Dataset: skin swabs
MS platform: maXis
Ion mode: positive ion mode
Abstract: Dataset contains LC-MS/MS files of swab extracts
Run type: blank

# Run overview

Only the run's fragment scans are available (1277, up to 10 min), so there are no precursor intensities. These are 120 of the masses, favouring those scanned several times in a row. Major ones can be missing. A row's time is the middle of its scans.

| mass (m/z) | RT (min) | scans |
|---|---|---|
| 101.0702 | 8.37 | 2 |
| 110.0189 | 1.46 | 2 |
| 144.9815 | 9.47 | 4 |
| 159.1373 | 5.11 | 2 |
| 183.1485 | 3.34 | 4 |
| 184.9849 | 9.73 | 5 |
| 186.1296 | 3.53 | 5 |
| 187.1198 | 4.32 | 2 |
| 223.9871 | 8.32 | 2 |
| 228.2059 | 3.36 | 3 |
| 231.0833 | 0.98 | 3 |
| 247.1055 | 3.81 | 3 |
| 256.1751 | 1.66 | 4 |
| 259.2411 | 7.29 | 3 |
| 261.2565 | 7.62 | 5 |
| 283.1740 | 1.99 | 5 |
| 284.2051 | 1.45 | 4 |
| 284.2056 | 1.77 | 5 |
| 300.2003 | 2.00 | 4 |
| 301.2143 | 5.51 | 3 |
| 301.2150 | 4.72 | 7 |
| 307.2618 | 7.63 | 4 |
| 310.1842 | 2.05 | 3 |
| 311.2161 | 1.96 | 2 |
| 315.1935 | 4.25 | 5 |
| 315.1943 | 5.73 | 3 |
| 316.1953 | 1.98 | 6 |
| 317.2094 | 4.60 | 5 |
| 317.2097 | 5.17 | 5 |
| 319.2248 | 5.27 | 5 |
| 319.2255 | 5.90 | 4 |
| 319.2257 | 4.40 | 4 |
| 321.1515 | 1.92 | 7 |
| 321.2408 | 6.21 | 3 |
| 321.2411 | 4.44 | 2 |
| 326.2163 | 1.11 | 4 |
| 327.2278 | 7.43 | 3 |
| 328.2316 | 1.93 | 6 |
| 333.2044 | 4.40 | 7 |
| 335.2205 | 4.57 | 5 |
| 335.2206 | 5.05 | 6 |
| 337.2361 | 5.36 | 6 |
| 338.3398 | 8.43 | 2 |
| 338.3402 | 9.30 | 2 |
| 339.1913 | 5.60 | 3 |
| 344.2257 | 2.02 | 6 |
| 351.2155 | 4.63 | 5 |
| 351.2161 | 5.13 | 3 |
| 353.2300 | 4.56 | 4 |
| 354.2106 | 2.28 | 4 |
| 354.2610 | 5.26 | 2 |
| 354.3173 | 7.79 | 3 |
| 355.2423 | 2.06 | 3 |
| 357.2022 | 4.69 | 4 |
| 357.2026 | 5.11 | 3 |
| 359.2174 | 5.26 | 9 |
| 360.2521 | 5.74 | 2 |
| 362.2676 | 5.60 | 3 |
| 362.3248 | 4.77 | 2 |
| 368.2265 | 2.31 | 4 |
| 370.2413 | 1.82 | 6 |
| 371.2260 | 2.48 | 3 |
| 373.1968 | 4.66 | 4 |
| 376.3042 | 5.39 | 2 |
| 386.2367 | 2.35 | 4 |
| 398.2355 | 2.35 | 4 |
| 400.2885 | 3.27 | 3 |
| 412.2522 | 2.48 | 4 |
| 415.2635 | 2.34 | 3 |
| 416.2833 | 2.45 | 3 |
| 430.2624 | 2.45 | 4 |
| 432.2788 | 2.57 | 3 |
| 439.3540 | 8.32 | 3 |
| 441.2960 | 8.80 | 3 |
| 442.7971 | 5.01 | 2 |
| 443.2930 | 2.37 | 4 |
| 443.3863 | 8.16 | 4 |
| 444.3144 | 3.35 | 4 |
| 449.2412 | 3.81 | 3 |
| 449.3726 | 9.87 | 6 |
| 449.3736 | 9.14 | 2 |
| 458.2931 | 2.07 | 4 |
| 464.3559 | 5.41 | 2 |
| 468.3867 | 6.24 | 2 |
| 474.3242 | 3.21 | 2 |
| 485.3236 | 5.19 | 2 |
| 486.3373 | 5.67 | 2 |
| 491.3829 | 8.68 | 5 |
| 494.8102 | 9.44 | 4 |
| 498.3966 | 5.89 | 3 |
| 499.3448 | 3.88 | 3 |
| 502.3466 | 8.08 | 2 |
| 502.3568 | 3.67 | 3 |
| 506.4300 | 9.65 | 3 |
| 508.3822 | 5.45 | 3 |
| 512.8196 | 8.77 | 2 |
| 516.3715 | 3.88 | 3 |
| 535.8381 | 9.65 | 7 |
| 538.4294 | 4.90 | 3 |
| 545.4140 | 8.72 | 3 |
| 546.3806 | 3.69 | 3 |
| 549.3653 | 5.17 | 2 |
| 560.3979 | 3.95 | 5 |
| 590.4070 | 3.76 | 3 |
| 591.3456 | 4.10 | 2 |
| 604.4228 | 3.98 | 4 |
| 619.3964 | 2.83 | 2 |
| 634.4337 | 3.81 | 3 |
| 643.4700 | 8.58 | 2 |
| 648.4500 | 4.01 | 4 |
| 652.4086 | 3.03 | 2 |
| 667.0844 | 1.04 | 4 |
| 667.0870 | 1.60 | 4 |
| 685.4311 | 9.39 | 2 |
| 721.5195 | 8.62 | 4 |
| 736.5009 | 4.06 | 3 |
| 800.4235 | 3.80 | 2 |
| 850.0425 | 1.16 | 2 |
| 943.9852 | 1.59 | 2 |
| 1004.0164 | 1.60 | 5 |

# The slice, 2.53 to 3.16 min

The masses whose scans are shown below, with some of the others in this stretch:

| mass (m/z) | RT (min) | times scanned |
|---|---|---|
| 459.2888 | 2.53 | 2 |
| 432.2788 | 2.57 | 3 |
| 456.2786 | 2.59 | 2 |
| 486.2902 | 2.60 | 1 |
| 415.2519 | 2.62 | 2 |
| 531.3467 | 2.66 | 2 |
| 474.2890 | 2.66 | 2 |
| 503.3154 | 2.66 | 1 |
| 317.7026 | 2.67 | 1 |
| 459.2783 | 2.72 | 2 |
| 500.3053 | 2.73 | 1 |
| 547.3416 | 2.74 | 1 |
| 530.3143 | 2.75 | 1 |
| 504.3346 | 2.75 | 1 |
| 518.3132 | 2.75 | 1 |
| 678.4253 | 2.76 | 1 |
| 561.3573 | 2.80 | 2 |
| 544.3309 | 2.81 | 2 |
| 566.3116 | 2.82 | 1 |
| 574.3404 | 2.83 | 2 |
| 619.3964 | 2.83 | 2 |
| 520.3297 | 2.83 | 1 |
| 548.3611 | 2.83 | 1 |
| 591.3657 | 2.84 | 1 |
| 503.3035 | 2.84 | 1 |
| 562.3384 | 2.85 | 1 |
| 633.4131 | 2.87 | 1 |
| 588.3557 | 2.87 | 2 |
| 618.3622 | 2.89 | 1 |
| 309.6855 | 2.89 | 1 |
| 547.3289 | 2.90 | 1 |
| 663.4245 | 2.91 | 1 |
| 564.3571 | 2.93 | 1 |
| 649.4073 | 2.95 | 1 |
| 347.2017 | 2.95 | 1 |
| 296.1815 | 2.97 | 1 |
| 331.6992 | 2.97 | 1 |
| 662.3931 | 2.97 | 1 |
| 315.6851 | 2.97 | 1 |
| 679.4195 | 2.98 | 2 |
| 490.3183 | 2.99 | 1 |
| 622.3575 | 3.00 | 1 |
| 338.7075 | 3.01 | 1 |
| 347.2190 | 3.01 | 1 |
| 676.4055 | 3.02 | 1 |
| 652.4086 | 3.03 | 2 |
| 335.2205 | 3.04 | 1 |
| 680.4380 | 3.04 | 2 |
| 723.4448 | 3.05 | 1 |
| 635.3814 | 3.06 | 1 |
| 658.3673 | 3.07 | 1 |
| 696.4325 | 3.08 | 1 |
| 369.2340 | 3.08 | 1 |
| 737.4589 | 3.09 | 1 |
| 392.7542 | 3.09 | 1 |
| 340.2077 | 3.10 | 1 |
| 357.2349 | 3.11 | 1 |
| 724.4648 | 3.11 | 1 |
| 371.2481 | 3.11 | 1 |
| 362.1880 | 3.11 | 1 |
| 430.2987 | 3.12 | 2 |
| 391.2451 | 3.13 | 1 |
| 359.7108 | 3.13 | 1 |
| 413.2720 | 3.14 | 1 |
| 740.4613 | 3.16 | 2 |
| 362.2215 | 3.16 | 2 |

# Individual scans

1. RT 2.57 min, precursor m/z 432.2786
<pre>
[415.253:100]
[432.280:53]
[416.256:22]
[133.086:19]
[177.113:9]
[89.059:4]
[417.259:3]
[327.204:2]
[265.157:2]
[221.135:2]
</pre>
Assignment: [M+NH4]+ of C18H38O10, probably Nonaethylene glycol, OCCOCCOCCOCCOCCOCCOCCOCCOCCO. Likely class: Organooxygen compounds.
Peak formulas, by exact mass: 133.086 C6H13O3+ from *CCOCCOCCO; 177.113 C8H17O4+ from *CCOCCOCCOCCO; 415.253 C18H39O10+ (loss of NH3); 432.280 C18H42NO10+ (precursor)
Chance of each structure for C18H38O10 [M+NH4]+: Nonaethylene glycol, OCCOCCOCCOCCOCCOCCOCCOCCOCCO (0.87); other (0.13)

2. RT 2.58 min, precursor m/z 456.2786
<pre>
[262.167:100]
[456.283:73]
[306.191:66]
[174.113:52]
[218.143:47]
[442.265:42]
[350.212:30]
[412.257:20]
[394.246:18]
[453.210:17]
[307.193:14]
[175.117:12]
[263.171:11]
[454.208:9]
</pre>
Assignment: The ion is C20H42NO10+. Another ion of the same compound would help confirm this.
Peak formulas, by exact mass: 174.113 C8H16NO3+; 262.167 C12H24NO5+; 306.191 C14H28NO6+; 394.246 C18H36NO8+ (loss of C2H6O2); 412.257 C18H38NO9+ (loss of C2H4O); 442.265 C19H40NO10+ (loss of CH2); 456.283 C20H42NO10+ (precursor)

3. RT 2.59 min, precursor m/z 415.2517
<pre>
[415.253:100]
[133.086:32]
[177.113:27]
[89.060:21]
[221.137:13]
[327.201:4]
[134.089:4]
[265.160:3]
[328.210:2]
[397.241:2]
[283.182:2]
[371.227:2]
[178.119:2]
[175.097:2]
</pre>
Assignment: Comes out with scan 1, and together they fit one molecule, C18H38O10, as [M+NH4]+ there and [M+H]+ here. Nonaethylene glycol, C18H38O10, [M+H]+, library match (level 2). SMILES OCCOCCOCCOCCOCCOCCOCCOCCOCCO. Belongs to Organic oxygen compounds / Organooxygen compounds.
Peak formulas, by exact mass: 89.060 C4H9O2+ from *CCOCCO; 133.086 C6H13O3+ from *CCOCCOCCO; 175.097 C8H15O4+; 177.113 C8H17O4+ from *CCOCCOCCOCCO; 221.137 C10H21O5+ from *CCOCCOCCOCCOCCO; 327.201 C14H31O8+ from *OCCOCCOCCOCCOCCOCCOCCO; 371.227 C16H35O9+ (loss of C2H4O); 397.241 C18H37O9+ (loss of H2O); 415.253 C18H39O10+ (precursor)

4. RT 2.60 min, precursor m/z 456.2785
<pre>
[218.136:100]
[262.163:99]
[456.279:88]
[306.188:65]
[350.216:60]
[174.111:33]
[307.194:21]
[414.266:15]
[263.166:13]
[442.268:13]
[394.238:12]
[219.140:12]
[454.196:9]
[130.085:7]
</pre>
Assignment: The ion is C20H42NO10+. Another ion of the same compound would help confirm this.
Peak formulas, by exact mass: 130.085 C6H12NO2+; 174.111 C8H16NO3+; 218.136 C10H20NO4+; 262.163 C12H24NO5+; 306.188 C14H28NO6+; 350.216 C16H32NO7+; 414.266 C18H40NO9+ (loss of C2H2O); 442.268 C19H40NO10+ (loss of CH2); 456.279 C20H42NO10+ (precursor)

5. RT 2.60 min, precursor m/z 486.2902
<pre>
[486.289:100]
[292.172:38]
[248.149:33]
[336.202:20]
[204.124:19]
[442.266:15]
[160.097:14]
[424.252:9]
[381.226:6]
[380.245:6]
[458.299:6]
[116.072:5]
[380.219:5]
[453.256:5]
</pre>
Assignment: Neutral losses: CO to 458.299. Small ions: 116.072 C5H10NO2+. No formula scored well. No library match.

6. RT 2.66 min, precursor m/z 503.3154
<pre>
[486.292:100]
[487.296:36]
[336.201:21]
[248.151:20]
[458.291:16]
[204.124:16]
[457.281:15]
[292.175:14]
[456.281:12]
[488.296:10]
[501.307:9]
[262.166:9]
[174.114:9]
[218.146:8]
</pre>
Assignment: Neutral losses: NH3 to 486.292, CH3NO to 458.291. No formula scored well. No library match.

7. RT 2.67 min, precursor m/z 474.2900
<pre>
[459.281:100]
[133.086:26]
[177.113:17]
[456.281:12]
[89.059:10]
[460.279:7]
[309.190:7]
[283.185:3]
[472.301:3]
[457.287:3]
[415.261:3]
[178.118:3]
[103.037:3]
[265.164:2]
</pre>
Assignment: Neutral losses: H2O to 456.281. Small ions: 89.059 C4H9O2+. No formula scored well. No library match.

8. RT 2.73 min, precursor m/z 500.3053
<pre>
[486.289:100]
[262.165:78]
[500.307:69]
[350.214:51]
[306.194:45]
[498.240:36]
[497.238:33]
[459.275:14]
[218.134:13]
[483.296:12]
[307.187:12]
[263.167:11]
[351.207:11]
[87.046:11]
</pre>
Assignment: Ion formula probably C22H46NO11+. Another ion of the same compound would help confirm this.
Peak formulas, by exact mass: 262.165 C12H24NO5+; 350.214 C16H32NO7+; 459.275 C20H43O11+ (loss of C2H3N); 486.289 C21H44NO11+ (loss of CH2); 500.307 C22H46NO11+ (precursor)

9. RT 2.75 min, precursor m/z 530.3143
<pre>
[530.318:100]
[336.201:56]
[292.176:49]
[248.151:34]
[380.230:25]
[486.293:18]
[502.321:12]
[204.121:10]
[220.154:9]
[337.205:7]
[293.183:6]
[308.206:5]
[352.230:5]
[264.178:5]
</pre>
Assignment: Neutral losses: CO to 502.321. Candidate ion formulas, none certain: C27H48NO7S+ 0.57; C30H44NO7+ 0.41. The first would be C27H47NO7S as [M+H]+. If C27H48NO7S+: assigned product ions: 502.321 C26H48NO6S+, 486.293 C25H44NO6S+, 292.176 C13H26NO6+, 248.151 C11H22NO5+, 220.154 C10H22NO4+, 204.121 C9H18NO4+. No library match.

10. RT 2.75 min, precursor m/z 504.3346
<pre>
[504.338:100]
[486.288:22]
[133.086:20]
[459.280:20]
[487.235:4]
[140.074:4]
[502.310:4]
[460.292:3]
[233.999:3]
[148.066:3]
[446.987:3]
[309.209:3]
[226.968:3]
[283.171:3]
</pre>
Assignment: Ion formula probably C22H50NO11+. The call may need more than this one scan.

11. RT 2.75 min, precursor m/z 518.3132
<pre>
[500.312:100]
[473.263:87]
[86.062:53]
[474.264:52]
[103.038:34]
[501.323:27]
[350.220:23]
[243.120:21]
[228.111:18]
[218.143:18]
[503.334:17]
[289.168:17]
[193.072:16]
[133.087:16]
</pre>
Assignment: Small ions: 103.038 C4H7O3+, 86.062 C4H8NO+. No formula scored well. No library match.

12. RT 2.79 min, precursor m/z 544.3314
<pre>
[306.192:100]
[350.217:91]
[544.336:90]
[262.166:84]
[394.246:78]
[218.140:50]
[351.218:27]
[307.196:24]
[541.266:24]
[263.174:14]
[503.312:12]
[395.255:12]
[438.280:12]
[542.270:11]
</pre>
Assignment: The ion is C24H50NO12+. Another ion of the same compound would help confirm this.
Peak formulas, by exact mass: 218.140 C10H20NO4+; 262.166 C12H24NO5+; 306.192 C14H28NO6+; 350.217 C16H32NO7+; 394.246 C18H36NO8+; 544.336 C24H50NO12+ (precursor)

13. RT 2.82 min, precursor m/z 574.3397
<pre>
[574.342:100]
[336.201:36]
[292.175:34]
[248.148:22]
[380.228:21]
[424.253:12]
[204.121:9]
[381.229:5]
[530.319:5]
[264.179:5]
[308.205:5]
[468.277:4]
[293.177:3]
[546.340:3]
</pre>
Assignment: Candidate ion formulas, none certain: C29H52NO8S+ 0.27. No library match.

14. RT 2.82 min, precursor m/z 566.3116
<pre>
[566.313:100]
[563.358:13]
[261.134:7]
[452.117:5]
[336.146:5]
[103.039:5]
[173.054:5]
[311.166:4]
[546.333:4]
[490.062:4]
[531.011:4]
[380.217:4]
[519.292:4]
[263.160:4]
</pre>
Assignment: Ion formula probably C24H49NNaO12+. Another ion of the same compound would help confirm this.

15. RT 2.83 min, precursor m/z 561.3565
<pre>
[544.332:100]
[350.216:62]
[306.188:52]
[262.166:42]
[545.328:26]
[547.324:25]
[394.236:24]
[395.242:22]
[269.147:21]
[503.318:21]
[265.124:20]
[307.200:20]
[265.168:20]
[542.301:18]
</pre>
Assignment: Ion formula probably C24H53N2O12+. This scan alone may not settle the call.
Peak formulas, by exact mass: 262.166 C12H24NO5+; 265.124 C18H17O2+; 265.168 C18H21N2+; 269.147 C13H21N2O4+; 307.200 C17H27N2O3+; 503.318 C21H47N2O11+ (loss of C3H6O); 544.332 C24H50NO12+ (loss of NH3); 545.328 C23H49N2O12+ (loss of CH4)

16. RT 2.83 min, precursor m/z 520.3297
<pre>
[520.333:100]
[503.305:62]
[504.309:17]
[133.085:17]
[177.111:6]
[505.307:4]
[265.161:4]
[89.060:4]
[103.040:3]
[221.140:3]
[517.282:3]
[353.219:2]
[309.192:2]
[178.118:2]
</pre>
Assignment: [M+NH4]+ of C22H46O12, probably undecaethylene glycol, OCCOCCOCCOCCOCCOCCOCCOCCOCCOCCOCCO.
Peak formulas, by exact mass: 89.060 C4H9O2+ from *CCOCCO; 103.040 C4H7O3+; 133.085 C6H13O3+ from *CCOCCOCCO; 177.111 C8H17O4+ from *CCOCCOCCOCCO; 265.161 C19H21O+; 503.305 C22H47O12+ (loss of NH3); 520.333 C22H50NO12+ (precursor)
Chance of each structure for C22H46O12 [M+NH4]+: undecaethylene glycol, OCCOCCOCCOCCOCCOCCOCCOCCOCCOCCOCCO (0.84); other (0.16)

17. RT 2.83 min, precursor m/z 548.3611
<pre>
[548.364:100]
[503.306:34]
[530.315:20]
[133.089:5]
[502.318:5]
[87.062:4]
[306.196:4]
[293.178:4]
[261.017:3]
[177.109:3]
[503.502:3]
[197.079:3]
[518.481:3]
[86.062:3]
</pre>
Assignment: Ion formula probably C24H54NO12+. This scan alone may not settle the call.
Peak formulas, by exact mass: 197.079 C10H13O4+; 502.318 C22H48NO11+ (loss of C2H6O); 503.306 C22H47O12+ (loss of C2H7N); 548.364 C24H54NO12+ (precursor)
Chance of each structure for C24H50O12 [M+NH4]+: CCOCCOCCOCCOCCOCCOCCOCCOCCOCCOCCOCCO (in silico) (0.10); other (0.90)

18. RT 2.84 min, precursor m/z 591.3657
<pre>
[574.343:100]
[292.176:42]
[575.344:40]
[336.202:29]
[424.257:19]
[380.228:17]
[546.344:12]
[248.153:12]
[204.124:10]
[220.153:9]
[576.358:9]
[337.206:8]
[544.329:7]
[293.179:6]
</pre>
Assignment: Ion formula probably C26H55O14+. This scan alone may not settle the call.

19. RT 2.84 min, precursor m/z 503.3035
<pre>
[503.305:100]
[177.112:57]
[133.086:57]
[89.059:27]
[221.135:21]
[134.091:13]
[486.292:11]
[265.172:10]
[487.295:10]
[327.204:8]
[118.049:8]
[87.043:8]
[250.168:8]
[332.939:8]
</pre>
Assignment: Comes out with scan 16, and the two masses fit one molecule, C22H46O12, as [M+NH4]+ there and [M+H]+ here. [M+H]+ of C22H46O12, probably undecaethylene glycol, OCCOCCOCCOCCOCCOCCOCCOCCOCCOCCOCCO. Likely class: Organooxygen compounds.
Peak formulas, by exact mass: 87.043 C4H7O2+; 89.059 C4H9O2+ from *CCOCCO; 133.086 C6H13O3+ from *CCOCCOCCO; 177.112 C8H17O4+ from *CCOCCOCCOCCO; 327.204 C14H31O8+ from *OCCOCCOCCOCCOCCOCCOCCO; 503.305 C22H47O12+ (precursor)
Chance of each structure for C22H46O12 [M+H]+: undecaethylene glycol, OCCOCCOCCOCCOCCOCCOCCOCCOCCOCCOCCO (0.83); other (0.17)

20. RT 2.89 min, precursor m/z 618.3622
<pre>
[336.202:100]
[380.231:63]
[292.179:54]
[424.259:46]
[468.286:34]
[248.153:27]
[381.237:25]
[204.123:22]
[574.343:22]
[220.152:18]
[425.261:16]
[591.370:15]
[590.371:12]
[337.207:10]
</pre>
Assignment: Neutral losses: CO to 590.371. Candidate ion formulas, none certain: C34H52NO9+ 0.15; C27H57NO12P+ 0.14. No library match.

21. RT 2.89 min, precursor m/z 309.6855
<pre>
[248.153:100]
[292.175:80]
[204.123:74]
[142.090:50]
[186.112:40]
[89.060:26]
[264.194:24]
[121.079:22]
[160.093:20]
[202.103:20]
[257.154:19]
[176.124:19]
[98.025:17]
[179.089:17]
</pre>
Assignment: Small ions: 98.025 C4H4NO2+, 89.060 C4H9O2+. Possible markers: 89.060 (polyethylene glycol unit). No formula scored well. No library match.

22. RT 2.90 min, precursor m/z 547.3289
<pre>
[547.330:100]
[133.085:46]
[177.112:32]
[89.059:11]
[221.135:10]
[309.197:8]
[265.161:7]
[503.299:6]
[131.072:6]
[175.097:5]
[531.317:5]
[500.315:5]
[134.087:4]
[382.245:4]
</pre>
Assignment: [M+H]+ of C24H50O13; best candidate, uncertain: dodecaethylene glycol, OCCOCCOCCOCCOCCOCCOCCOCCOCCOCCOCCOCCO. This scan alone may not settle the call.
Peak formulas, by exact mass: 89.059 C4H9O2+; 133.085 C6H13O3+; 175.097 C8H15O4+; 177.112 C8H17O4+; 547.330 C24H51O13+ (precursor)
Chance of each structure for C24H50O13 [M+H]+: dodecaethylene glycol, OCCOCCOCCOCCOCCOCCOCCOCCOCCOCCOCCOCCO (0.55); OCCOCCOCCOCCOCCOCCCCOCCOCCOCCOCCOCCOO (0.09); COC(COCCOCCOCCOCCOCCOCCOCCOCCOCCOCCO)OC (0.03); other (0.33)

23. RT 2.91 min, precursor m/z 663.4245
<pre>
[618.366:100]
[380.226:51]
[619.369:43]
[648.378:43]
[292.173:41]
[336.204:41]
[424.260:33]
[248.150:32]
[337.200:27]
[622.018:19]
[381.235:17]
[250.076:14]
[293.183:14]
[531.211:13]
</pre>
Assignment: Neutral losses: C2H7N to 618.366. No formula scored well. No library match.

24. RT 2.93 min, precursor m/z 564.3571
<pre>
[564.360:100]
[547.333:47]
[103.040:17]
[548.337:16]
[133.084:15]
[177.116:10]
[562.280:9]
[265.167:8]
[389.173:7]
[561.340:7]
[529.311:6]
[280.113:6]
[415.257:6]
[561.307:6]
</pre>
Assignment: Comes out with scan 22, and together they fit one molecule, C24H50O13, as [M+H]+ there and [M+NH4]+ here. So this ion is probably C24H54NO13+.
Peak formulas, by exact mass: 103.040 C4H7O3+; 133.084 C6H13O3+; 547.333 C24H51O13+ (loss of NH3); 564.360 C24H54NO13+ (precursor)

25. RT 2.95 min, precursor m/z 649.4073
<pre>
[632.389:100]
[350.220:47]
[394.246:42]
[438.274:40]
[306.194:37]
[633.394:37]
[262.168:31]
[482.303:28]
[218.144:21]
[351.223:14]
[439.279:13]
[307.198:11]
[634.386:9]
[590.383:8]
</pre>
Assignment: Ion formula probably C28H61N2O14+. Another ion of the same compound would help confirm this.
Peak formulas, by exact mass: 632.389 C28H58NO14+ (loss of NH3)

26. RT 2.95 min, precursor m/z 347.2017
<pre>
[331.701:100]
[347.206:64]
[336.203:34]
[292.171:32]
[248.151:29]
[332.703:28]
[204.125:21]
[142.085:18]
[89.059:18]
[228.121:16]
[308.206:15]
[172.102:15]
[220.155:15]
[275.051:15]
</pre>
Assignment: Small ions: 89.059 C4H9O2+. Possible markers: 89.059 (polyethylene glycol unit). No formula scored well. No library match.

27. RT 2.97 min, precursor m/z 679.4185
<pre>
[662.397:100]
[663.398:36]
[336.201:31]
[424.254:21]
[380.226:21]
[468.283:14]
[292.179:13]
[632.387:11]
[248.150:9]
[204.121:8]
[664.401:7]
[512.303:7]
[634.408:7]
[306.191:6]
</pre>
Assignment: Ion formula probably C30H63O16+. This scan alone may not settle the call.

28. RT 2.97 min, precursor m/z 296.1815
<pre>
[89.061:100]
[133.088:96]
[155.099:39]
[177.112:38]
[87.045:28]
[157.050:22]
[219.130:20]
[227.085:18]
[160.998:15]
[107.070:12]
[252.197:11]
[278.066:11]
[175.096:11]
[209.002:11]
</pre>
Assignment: Small ions: 107.070 C4H11O3+, 89.061 C4H9O2+, 87.045 C4H7O2+. Possible markers: 89.061 (polyethylene glycol unit). No formula scored well. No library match.

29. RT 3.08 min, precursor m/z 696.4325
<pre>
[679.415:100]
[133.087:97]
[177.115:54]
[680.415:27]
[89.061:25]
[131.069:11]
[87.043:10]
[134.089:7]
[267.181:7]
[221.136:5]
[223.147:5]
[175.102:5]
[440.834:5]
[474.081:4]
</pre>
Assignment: The ion is C30H66NO16+. Likely class: Organooxygen compounds.
Peak formulas, by exact mass: 87.043 C4H7O2+; 89.061 C4H9O2+; 131.069 C6H11O3+; 133.087 C6H13O3+; 221.136 C10H21O5+; 223.147 C17H19+; 267.181 C12H27O6+; 679.415 C30H63O16+ (loss of NH3)

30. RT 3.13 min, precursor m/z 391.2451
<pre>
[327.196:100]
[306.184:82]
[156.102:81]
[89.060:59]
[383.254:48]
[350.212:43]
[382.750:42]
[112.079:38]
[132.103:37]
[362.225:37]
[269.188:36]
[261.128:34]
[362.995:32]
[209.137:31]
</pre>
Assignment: Small ions: 132.103 C6H14NO2+, 89.060 C4H9O2+. Possible markers: 89.060 (polyethylene glycol unit). No formula scored well. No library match.

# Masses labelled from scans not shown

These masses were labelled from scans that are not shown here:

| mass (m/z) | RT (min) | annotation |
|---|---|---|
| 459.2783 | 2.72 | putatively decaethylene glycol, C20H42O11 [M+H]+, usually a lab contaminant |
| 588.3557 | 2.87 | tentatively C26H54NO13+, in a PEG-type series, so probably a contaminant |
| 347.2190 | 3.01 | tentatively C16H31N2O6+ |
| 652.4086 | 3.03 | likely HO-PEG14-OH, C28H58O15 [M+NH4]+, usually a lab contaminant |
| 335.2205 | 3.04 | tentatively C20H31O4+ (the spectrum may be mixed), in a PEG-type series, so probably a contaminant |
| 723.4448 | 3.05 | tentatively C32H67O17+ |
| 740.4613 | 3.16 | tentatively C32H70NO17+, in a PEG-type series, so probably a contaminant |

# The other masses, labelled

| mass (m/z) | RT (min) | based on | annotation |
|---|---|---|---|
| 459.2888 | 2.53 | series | likely an ethoxylated polymer, one of a series 44.026 Da apart in neutral mass |
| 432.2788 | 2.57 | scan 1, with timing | probably [M+NH4]+ of the molecule that gives 415.2519 (putatively Nonaethylene glycol), usually a lab contaminant |
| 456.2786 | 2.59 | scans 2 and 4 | probably C20H42NO10+, in a PEG-type series, so probably a contaminant |
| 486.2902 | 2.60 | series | likely an ethoxylated polymer, one of a series 44.026 Da apart in neutral mass |
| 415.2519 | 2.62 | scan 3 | putatively Nonaethylene glycol, C18H38O10 [M+H]+, usually a lab contaminant |
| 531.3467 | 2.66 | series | likely an ethoxylated polymer, one of a series 44.026 Da apart in neutral mass |
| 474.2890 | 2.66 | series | likely an ethoxylated polymer, one of a series 44.026 Da apart in neutral mass |
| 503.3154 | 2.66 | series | likely an ethoxylated polymer, one of a series 44.026 Da apart in neutral mass |
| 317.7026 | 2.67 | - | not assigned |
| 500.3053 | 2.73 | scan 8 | tentatively C22H46NO11+, in a PEG-type series, so probably a contaminant |
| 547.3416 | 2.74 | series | likely an ethoxylated polymer, one of a series 44.026 Da apart in neutral mass |
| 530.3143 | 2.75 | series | likely an ethoxylated polymer, one of a series 44.026 Da apart in neutral mass |
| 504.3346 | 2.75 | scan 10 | tentatively C22H50NO11+ |
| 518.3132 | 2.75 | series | likely an ethoxylated polymer, one of a series 44.026 Da apart in neutral mass |
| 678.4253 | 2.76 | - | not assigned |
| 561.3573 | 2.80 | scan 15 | tentatively C24H53N2O12+ |
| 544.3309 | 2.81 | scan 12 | probably C24H50NO12+, in a PEG-type series, so probably a contaminant |
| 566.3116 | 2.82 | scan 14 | tentatively C24H49NNaO12+ |
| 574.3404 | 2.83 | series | likely an ethoxylated polymer, one of a series 44.026 Da apart in neutral mass |
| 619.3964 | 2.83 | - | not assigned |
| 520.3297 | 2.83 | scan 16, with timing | probably [M+NH4]+ of the molecule that gives 503.3035 (likely undecaethylene glycol), usually a lab contaminant |
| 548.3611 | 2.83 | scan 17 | tentatively C24H54NO12+ |
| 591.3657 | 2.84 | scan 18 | tentatively C26H55O14+, in a PEG-type series, so probably a contaminant |
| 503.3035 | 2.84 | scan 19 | likely undecaethylene glycol, C22H46O12 [M+H]+, usually a lab contaminant |
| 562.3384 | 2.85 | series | likely an ethoxylated polymer, one of a series 44.026 Da apart in neutral mass |
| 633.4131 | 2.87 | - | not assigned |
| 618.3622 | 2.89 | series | likely an ethoxylated polymer, one of a series 44.026 Da apart in neutral mass |
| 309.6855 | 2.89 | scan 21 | not assigned |
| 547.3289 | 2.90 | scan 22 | tentatively dodecaethylene glycol, C24H50O13 [M+H]+, usually a lab contaminant |
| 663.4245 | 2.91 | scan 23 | not assigned |
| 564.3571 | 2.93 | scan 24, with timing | probably [M+NH4]+ of the molecule that gives 547.3289 (tentatively dodecaethylene glycol), usually a lab contaminant |
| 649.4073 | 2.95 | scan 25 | tentatively C28H61N2O14+ |
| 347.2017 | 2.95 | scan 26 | not assigned |
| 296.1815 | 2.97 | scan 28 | not assigned |
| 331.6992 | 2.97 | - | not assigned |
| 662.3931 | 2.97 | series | likely an ethoxylated polymer, one of a series 44.026 Da apart in neutral mass |
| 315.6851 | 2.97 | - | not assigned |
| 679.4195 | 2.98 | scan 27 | tentatively C30H63O16+ |
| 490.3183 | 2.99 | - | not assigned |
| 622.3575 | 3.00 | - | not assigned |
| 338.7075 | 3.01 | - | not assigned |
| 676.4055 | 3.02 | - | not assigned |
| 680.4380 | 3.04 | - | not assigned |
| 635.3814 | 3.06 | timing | probably [M+H]+ of the molecule that gives 652.4086 (likely HO-PEG14-OH), usually a lab contaminant |
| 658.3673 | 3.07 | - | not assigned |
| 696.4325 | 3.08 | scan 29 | C30H66NO16+, in a PEG-type series, so probably a contaminant |
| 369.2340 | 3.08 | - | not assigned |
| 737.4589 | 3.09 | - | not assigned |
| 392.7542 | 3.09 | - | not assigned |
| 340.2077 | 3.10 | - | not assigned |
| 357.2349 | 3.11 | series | likely an ethoxylated polymer, one of a series 44.026 Da apart in neutral mass |
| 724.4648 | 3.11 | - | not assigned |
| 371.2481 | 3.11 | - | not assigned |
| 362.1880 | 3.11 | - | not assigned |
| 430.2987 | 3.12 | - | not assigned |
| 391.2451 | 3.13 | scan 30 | not assigned |
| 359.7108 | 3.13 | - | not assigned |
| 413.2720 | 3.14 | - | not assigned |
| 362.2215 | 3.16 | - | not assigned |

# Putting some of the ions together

- At 2.62 min, 2 masses probably come from one molecule, putatively Nonaethylene glycol (C18H38O10), usually a lab contaminant: 415.2519 [M+H]+ and 432.2788 [M+NH4]+.
- At 2.84 min, 2 masses probably come from one molecule, likely undecaethylene glycol (C22H46O12), usually a lab contaminant: 503.3035 [M+H]+ and 520.3297 [M+NH4]+.
- At 2.90 min, 2 masses probably come from one molecule, tentatively dodecaethylene glycol (C24H50O13), usually a lab contaminant: 547.3289 [M+H]+ and 564.3571 [M+NH4]+.
- At 3.03 min, 2 masses probably come from one molecule, likely HO-PEG14-OH (C28H58O15), usually a lab contaminant: 652.4086 [M+NH4]+ and 635.3814 [M+H]+.